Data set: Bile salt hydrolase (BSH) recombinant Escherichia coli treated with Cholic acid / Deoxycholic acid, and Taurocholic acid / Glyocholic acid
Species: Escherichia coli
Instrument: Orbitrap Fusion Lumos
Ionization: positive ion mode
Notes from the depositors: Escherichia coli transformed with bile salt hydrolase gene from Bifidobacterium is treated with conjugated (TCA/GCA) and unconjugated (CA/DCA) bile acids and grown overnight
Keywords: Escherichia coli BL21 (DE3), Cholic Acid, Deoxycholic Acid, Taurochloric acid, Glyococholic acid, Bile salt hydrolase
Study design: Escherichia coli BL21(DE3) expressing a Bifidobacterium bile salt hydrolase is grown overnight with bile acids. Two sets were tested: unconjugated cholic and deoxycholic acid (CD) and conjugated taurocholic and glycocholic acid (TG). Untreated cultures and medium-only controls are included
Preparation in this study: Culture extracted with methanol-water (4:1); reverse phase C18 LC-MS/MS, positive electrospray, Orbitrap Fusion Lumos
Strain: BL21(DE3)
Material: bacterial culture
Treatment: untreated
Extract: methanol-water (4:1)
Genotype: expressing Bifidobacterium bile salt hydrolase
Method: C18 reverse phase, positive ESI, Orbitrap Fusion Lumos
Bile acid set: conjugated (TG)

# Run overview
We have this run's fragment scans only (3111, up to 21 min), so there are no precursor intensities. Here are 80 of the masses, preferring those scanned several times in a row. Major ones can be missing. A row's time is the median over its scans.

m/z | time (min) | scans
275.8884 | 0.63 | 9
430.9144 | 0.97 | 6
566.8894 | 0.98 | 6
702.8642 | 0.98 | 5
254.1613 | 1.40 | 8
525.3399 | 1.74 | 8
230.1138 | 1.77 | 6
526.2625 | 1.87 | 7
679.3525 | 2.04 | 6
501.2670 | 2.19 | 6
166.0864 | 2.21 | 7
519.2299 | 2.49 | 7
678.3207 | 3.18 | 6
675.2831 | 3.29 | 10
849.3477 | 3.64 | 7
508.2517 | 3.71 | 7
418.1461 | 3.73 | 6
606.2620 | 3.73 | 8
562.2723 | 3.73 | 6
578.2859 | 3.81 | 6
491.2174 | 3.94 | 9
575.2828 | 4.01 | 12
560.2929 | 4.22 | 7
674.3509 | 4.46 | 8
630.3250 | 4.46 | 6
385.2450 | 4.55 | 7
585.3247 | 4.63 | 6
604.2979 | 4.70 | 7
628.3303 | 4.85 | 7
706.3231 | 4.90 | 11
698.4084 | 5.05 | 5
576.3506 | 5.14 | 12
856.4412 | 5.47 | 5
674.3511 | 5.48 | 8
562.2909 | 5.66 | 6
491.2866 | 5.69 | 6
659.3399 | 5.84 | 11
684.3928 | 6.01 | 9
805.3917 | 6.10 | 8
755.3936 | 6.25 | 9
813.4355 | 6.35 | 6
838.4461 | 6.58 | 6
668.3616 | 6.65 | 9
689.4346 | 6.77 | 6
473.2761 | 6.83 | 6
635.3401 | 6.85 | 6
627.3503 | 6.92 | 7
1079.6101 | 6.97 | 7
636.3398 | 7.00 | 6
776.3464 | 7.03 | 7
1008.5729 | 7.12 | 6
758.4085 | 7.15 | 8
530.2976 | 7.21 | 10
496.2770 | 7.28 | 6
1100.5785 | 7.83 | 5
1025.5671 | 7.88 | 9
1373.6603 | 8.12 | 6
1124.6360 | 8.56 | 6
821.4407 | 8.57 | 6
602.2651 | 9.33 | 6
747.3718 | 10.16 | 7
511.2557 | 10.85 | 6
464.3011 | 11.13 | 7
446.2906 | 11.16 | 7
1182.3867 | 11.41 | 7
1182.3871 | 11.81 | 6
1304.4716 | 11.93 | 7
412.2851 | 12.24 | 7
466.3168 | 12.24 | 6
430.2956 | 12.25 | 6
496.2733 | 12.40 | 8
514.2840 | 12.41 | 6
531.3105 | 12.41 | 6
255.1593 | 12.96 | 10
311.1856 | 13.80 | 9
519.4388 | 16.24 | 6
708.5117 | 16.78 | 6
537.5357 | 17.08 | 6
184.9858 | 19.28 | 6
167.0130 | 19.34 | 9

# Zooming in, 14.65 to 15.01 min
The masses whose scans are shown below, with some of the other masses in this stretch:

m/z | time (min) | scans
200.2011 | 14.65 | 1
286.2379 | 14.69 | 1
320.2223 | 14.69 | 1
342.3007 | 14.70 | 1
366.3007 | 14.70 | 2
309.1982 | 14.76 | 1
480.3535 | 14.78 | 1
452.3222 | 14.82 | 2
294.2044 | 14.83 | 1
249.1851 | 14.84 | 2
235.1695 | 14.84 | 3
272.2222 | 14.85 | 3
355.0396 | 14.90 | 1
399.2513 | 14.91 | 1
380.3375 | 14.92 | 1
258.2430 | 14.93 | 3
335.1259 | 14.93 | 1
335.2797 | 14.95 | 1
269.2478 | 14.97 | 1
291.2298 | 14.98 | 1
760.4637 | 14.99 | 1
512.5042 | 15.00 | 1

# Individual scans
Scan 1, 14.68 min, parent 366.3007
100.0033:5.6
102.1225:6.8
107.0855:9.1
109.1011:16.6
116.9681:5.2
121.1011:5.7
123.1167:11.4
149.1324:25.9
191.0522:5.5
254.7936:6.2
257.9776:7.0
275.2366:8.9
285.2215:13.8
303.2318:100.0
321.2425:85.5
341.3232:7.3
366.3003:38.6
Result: Ion formula C22H40NO3+; adduct and structure open.
Peak formulas, by exact mass:
366.3003 = precursor
321.2425 = C20H33O3+ (C2H7N lost)
303.2318 = C20H31O2+
285.2215 = C20H29O+
275.2366 = C19H31O+ (C3H9NO2 lost)
149.1324 = C11H17+
123.1167 = C9H15+
121.1011 = C9H13+
109.1011 = C8H13+
107.0855 = C8H11+
100.0033 = C3H2NO3+

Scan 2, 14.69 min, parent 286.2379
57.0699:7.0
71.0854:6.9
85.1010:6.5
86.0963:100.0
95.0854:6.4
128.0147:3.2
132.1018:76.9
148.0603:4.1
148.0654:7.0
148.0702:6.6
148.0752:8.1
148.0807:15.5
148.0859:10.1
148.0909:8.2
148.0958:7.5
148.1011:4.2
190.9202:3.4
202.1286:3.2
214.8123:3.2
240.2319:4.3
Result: Tentatively 2-(decanoylamino)hexanoic acid, CCCCCCCCCC(=O)NC(CCCC)C(=O)O or a related isomer (C16H31NO3, [M+H]+).
Peak formulas, by exact mass:
240.2319 = C15H30NO+ (CH2O2 lost)
132.1018 = C6H14NO2+
95.0854 = C7H11+
86.0963 = C5H12N+
85.1010 = C6H13+
71.0854 = C5H11+
57.0699 = C4H9+

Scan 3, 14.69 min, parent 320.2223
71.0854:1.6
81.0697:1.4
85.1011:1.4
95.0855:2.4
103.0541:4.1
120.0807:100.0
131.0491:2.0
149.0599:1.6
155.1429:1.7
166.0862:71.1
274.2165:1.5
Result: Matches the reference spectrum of Phe-C10:0. Formula C19H29NO3, ion [M+H]+, structure CCCCCCCCCC(=O)NC(Cc1ccccc1)C(=O)O.
Peak formulas, by exact mass:
166.0862 = C9H12NO2+
155.1429 = C10H19O+
149.0599 = C9H9O2+
131.0491 = C9H7O+
120.0807 = C8H10N+ phenylalanine immonium
103.0541 = C8H7+
95.0855 = C7H11+
85.1011 = C6H13+
81.0697 = C6H9+
71.0854 = C5H11+

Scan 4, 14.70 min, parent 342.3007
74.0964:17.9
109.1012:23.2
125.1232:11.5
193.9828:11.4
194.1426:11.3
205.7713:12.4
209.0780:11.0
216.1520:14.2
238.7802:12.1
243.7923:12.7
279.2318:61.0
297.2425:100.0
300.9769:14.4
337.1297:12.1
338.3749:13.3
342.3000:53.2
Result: Best ion formula, uncertain: C20H40NO3+.
Peak formulas, by exact mass:
342.3000 = precursor
297.2425 = C18H33O3+ (C2H7N lost)
279.2318 = C18H31O2+
109.1012 = C8H13+
74.0964 = C4H12N+

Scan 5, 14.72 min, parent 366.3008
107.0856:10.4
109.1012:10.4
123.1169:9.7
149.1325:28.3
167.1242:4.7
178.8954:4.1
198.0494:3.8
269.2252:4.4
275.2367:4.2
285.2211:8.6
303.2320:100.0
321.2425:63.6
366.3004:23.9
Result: Ion formula C22H40NO3+; adduct and structure open.
Peak formulas, by exact mass:
366.3004 = precursor
321.2425 = C20H33O3+ (C2H7N lost)
303.2320 = C20H31O2+
285.2211 = C20H29O+
275.2367 = C19H31O+ (C3H9NO2 lost)
269.2252 = C20H29+
149.1325 = C11H17+
123.1169 = C9H15+
109.1012 = C8H13+
107.0856 = C8H11+

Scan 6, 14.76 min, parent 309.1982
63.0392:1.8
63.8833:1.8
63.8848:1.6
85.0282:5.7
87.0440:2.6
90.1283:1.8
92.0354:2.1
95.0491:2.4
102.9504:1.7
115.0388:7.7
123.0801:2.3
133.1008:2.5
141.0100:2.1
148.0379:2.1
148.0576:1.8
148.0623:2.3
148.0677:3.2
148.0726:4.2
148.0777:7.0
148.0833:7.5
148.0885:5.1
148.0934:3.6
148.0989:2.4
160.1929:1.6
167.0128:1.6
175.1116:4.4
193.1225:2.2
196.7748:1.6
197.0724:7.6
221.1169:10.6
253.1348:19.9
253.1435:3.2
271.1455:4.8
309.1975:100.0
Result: Mass differences fit C4H8 to 253.1348. Low-mass fragments fit 133.1008 C10H13+, 123.0801 C8H11O+, 95.0491 C6H7O+, 87.0440 C4H7O2+, 85.0282 C4H5O2+. No formula scored well. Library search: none.

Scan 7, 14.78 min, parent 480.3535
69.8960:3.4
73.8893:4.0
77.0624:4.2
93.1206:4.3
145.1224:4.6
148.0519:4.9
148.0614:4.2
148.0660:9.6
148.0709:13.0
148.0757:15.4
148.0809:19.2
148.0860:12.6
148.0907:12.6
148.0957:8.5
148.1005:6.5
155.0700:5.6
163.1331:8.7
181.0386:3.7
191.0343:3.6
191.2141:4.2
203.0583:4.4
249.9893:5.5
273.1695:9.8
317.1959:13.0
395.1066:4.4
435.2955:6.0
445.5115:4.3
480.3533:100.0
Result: Mass differences fit C2H7N to 435.2955. Low-mass fragments fit 163.1331 C8H19O3+, 155.0700 C8H11O3+, 145.1224 C8H17O2+. No formula scored well. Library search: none.

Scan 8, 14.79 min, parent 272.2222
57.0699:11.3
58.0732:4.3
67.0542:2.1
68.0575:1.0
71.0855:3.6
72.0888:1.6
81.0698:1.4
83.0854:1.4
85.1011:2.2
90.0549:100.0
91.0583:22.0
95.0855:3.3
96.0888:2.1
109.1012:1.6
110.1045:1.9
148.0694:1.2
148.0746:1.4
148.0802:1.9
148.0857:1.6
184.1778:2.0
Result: C15H30NO3+; most likely C15H29NO3 as [M+H]+. No structure assigned.
Ranked candidates for C15H29NO3 [M+H]+:
2-(dodecanoylamino)propanoic acid, CCCCCCCCCCCC(=O)NC(C)C(=O)O, p=20%
N-Dodecanoyl-N-methylglycine, CCCCCCCCCCCC(=O)N(C)CC(=O)O, p=14%
none of these, p=66%
Peak formulas, by exact mass:
90.0549 = C3H8NO2+
57.0699 = C4H9+

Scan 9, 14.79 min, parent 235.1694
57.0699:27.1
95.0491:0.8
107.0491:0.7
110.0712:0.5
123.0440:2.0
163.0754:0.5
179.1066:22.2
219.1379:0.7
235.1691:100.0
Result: Ion formula C15H23O2+; adduct and structure open.
Peak formulas, by exact mass:
235.1691 = precursor
179.1066 = C11H15O2+ (C4H8 lost)
123.0440 = C7H7O2+
57.0699 = C4H9+

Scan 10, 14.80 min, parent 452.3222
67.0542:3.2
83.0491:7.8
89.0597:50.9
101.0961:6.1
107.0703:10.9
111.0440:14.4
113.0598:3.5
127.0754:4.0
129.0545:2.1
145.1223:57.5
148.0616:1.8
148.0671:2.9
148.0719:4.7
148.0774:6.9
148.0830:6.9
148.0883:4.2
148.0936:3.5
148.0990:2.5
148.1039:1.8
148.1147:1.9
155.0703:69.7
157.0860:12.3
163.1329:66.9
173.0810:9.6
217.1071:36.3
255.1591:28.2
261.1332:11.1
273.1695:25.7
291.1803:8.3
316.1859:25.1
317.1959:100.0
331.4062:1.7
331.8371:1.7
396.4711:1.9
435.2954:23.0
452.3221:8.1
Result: Ion formula C22H46NO8+; adduct and structure open.
Peak formulas, by exact mass:
452.3221 = precursor
435.2954 = C22H43O8+ (NH3 lost)
291.1803 = C14H27O6+
217.1071 = C10H17O5+
173.0810 = C8H13O4+
163.1329 = C8H19O3+
157.0860 = C8H13O3+
155.0703 = C8H11O3+
145.1223 = C8H17O2+
127.0754 = C7H11O2+
111.0440 = C6H7O2+
107.0703 = C4H11O3+
101.0961 = C6H13O+
89.0597 = C4H9O2+
83.0491 = C5H7O+

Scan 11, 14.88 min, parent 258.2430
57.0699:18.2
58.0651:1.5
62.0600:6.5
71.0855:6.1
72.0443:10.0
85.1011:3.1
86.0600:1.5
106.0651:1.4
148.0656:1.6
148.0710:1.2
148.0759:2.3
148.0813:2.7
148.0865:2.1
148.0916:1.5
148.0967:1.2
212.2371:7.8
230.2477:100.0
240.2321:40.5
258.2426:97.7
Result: C15H32NO2+; most likely C15H31NO2 as [M+H]+. No structure assigned.
Ranked candidates for C15H31NO2 [M+H]+:
CCCCCCCCCCCCN(C=O)CCO (in silico), p=20%
none of these, p=80%
Peak formulas, by exact mass:
258.2426 = precursor
240.2321 = C15H30NO+ (H2O lost)
230.2477 = C14H32NO+ (CO lost)
212.2371 = C14H30N+ (CH2O2 lost)
72.0443 = C3H6NO+
71.0855 = C5H11+
62.0600 = C2H8NO+
57.0699 = C4H9+

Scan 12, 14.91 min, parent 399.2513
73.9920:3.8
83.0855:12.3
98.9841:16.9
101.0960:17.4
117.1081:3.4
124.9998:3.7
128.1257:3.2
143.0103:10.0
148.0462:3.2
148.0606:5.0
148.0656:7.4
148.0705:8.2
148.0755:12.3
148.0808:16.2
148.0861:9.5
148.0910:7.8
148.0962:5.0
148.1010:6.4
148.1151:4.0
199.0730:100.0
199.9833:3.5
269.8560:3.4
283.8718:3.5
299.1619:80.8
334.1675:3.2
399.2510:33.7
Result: Tentative: Tri(butoxyethyl)phosphate (C18H39O7P, [M+H]+), CCCCOCCOP(=O)(OCCOCCCC)OCCOCCCC, or a close isomer.
Peak formulas, by exact mass:
399.2510 = precursor
299.1619 = C12H28O6P+
199.0730 = C6H16O5P+
143.0103 = C2H8O5P+
124.9998 = C2H6O4P+
101.0960 = C6H13O+
98.9841 = H4O4P+
83.0855 = C6H11+

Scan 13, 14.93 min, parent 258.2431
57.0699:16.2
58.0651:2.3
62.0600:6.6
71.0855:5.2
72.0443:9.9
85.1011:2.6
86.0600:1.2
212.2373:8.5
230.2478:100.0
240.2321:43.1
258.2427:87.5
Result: C15H32NO2+; most likely C15H31NO2 as [M+H]+. No structure assigned.
Ranked candidates for C15H31NO2 [M+H]+:
CCCCCCCCCCCCN(C=O)CCO (in silico), p=20%
none of these, p=80%
Peak formulas, by exact mass:
258.2427 = precursor
240.2321 = C15H30NO+ (H2O lost)
230.2478 = C14H32NO+ (CO lost)
212.2373 = C14H30N+ (CH2O2 lost)
72.0443 = C3H6NO+
71.0855 = C5H11+
62.0600 = C2H8NO+
57.0699 = C4H9+

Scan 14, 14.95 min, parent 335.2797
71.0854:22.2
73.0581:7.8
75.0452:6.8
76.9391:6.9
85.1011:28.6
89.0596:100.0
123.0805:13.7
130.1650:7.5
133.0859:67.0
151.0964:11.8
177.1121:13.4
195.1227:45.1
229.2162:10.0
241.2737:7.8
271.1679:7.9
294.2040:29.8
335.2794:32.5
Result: C18H39O5+; most likely C18H38O5 as [M+H]+. No structure assigned.
Ranked candidates for C18H38O5 [M+H]+:
2-[2-[2-(2-decoxyethoxy)ethoxy]ethoxy]ethanol, CCCCCCCCCCOCCOCCOCCOCCO, p=44%
2-[2-[2-[2-(8-methylnonoxy)ethoxy]ethoxy]ethoxy]ethanol, CC(C)CCCCCCCOCCOCCOCCOCCO, p=4%
2-[2-[2-[2-(3-methylnonoxy)ethoxy]ethoxy]ethoxy]ethanol, CCCCCCC(C)CCOCCOCCOCCOCCO, p=3%
none of these, p=49%
Peak formulas, by exact mass:
335.2794 = precursor
229.2162 = C14H29O2+
195.1227 = C8H19O5+
151.0964 = C6H15O4+
123.0805 = C8H11O+
85.1011 = C6H13+
71.0854 = C5H11+

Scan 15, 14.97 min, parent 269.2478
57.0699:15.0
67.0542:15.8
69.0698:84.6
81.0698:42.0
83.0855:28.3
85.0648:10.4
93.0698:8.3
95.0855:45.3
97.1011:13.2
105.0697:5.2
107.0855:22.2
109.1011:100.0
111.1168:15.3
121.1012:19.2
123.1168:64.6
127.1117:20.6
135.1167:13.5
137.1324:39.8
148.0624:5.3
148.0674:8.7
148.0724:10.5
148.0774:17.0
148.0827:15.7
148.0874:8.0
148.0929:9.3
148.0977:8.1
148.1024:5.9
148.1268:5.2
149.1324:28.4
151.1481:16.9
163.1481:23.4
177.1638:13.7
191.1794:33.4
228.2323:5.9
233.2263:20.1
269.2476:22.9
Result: C17H33O2+; most likely C17H32O2 as [M+H]+. No structure assigned.
Ranked candidates for C17H32O2 [M+H]+:
CC(O)CC1C(C)(O)CCC2C(C)(C)CCCC21C, p=16%
none of these, p=84%
Peak formulas, by exact mass:
269.2476 = precursor
233.2263 = C17H29+ (2 H2O lost)
191.1794 = C14H23+
151.1481 = C11H19+
137.1324 = C10H17+
135.1167 = C10H15+
127.1117 = C8H15O+
123.1168 = C9H15+
121.1012 = C9H13+
111.1168 = C8H15+
109.1011 = C8H13+
107.0855 = C8H11+
105.0697 = C8H9+
97.1011 = C7H13+
95.0855 = C7H11+
93.0698 = C7H9+
85.0648 = C5H9O+
83.0855 = C6H11+
81.0698 = C6H9+
69.0698 = C5H9+
67.0542 = C5H7+
57.0699 = C4H9+

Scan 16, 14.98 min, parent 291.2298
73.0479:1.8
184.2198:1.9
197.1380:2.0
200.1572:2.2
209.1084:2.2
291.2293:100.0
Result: Appears at about the same time as scan 15, and together they fit one molecule, C17H32O2, as [M+H]+ there and [M+Na]+ here. That would make the ion C17H32NaO2+.

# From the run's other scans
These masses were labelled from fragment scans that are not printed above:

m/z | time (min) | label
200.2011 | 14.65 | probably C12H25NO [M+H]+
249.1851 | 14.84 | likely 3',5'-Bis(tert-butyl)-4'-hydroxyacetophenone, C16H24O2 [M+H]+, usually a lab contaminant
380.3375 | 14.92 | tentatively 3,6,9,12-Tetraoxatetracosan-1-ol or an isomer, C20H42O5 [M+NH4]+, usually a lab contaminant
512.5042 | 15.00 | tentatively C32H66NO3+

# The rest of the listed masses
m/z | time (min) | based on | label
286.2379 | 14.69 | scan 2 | tentatively 2-(decanoylamino)hexanoic acid or an isomer, C16H31NO3 [M+H]+
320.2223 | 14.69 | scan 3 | putatively Phe-C10:0, C19H29NO3 [M+H]+
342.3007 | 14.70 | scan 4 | tentatively C20H40NO3+
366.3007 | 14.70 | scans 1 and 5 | C22H40NO3+
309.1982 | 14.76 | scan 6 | unlabelled
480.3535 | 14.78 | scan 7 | unlabelled
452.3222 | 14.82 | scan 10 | C22H46NO8+
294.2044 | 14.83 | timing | probably [M+Na]+ of the molecule that gives 272.2222 (C15H29NO3)
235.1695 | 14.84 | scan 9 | C15H23O2+
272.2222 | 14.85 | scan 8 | probably C15H29NO3 [M+H]+
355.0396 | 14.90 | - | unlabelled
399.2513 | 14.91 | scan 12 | tentatively Tri(butoxyethyl)phosphate or an isomer, C18H39O7P [M+H]+, usually a lab contaminant
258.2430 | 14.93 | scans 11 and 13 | probably C15H31NO2 [M+H]+
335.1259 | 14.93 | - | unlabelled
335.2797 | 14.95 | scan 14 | probably C18H38O5 [M+H]+
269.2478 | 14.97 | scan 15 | probably C17H32O2 [M+H]+
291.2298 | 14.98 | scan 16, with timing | probably [M+Na]+ of the molecule that gives 269.2478 (C17H32O2)
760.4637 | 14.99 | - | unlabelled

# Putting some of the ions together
- At 14.85 min, 2 masses probably come from one molecule, C15H29NO3: 272.2222 [M+H]+ and 294.2044 [M+Na]+.
- At 14.97 min, 2 masses probably come from one molecule, C17H32O2: 269.2478 [M+H]+ and 291.2298 [M+Na]+.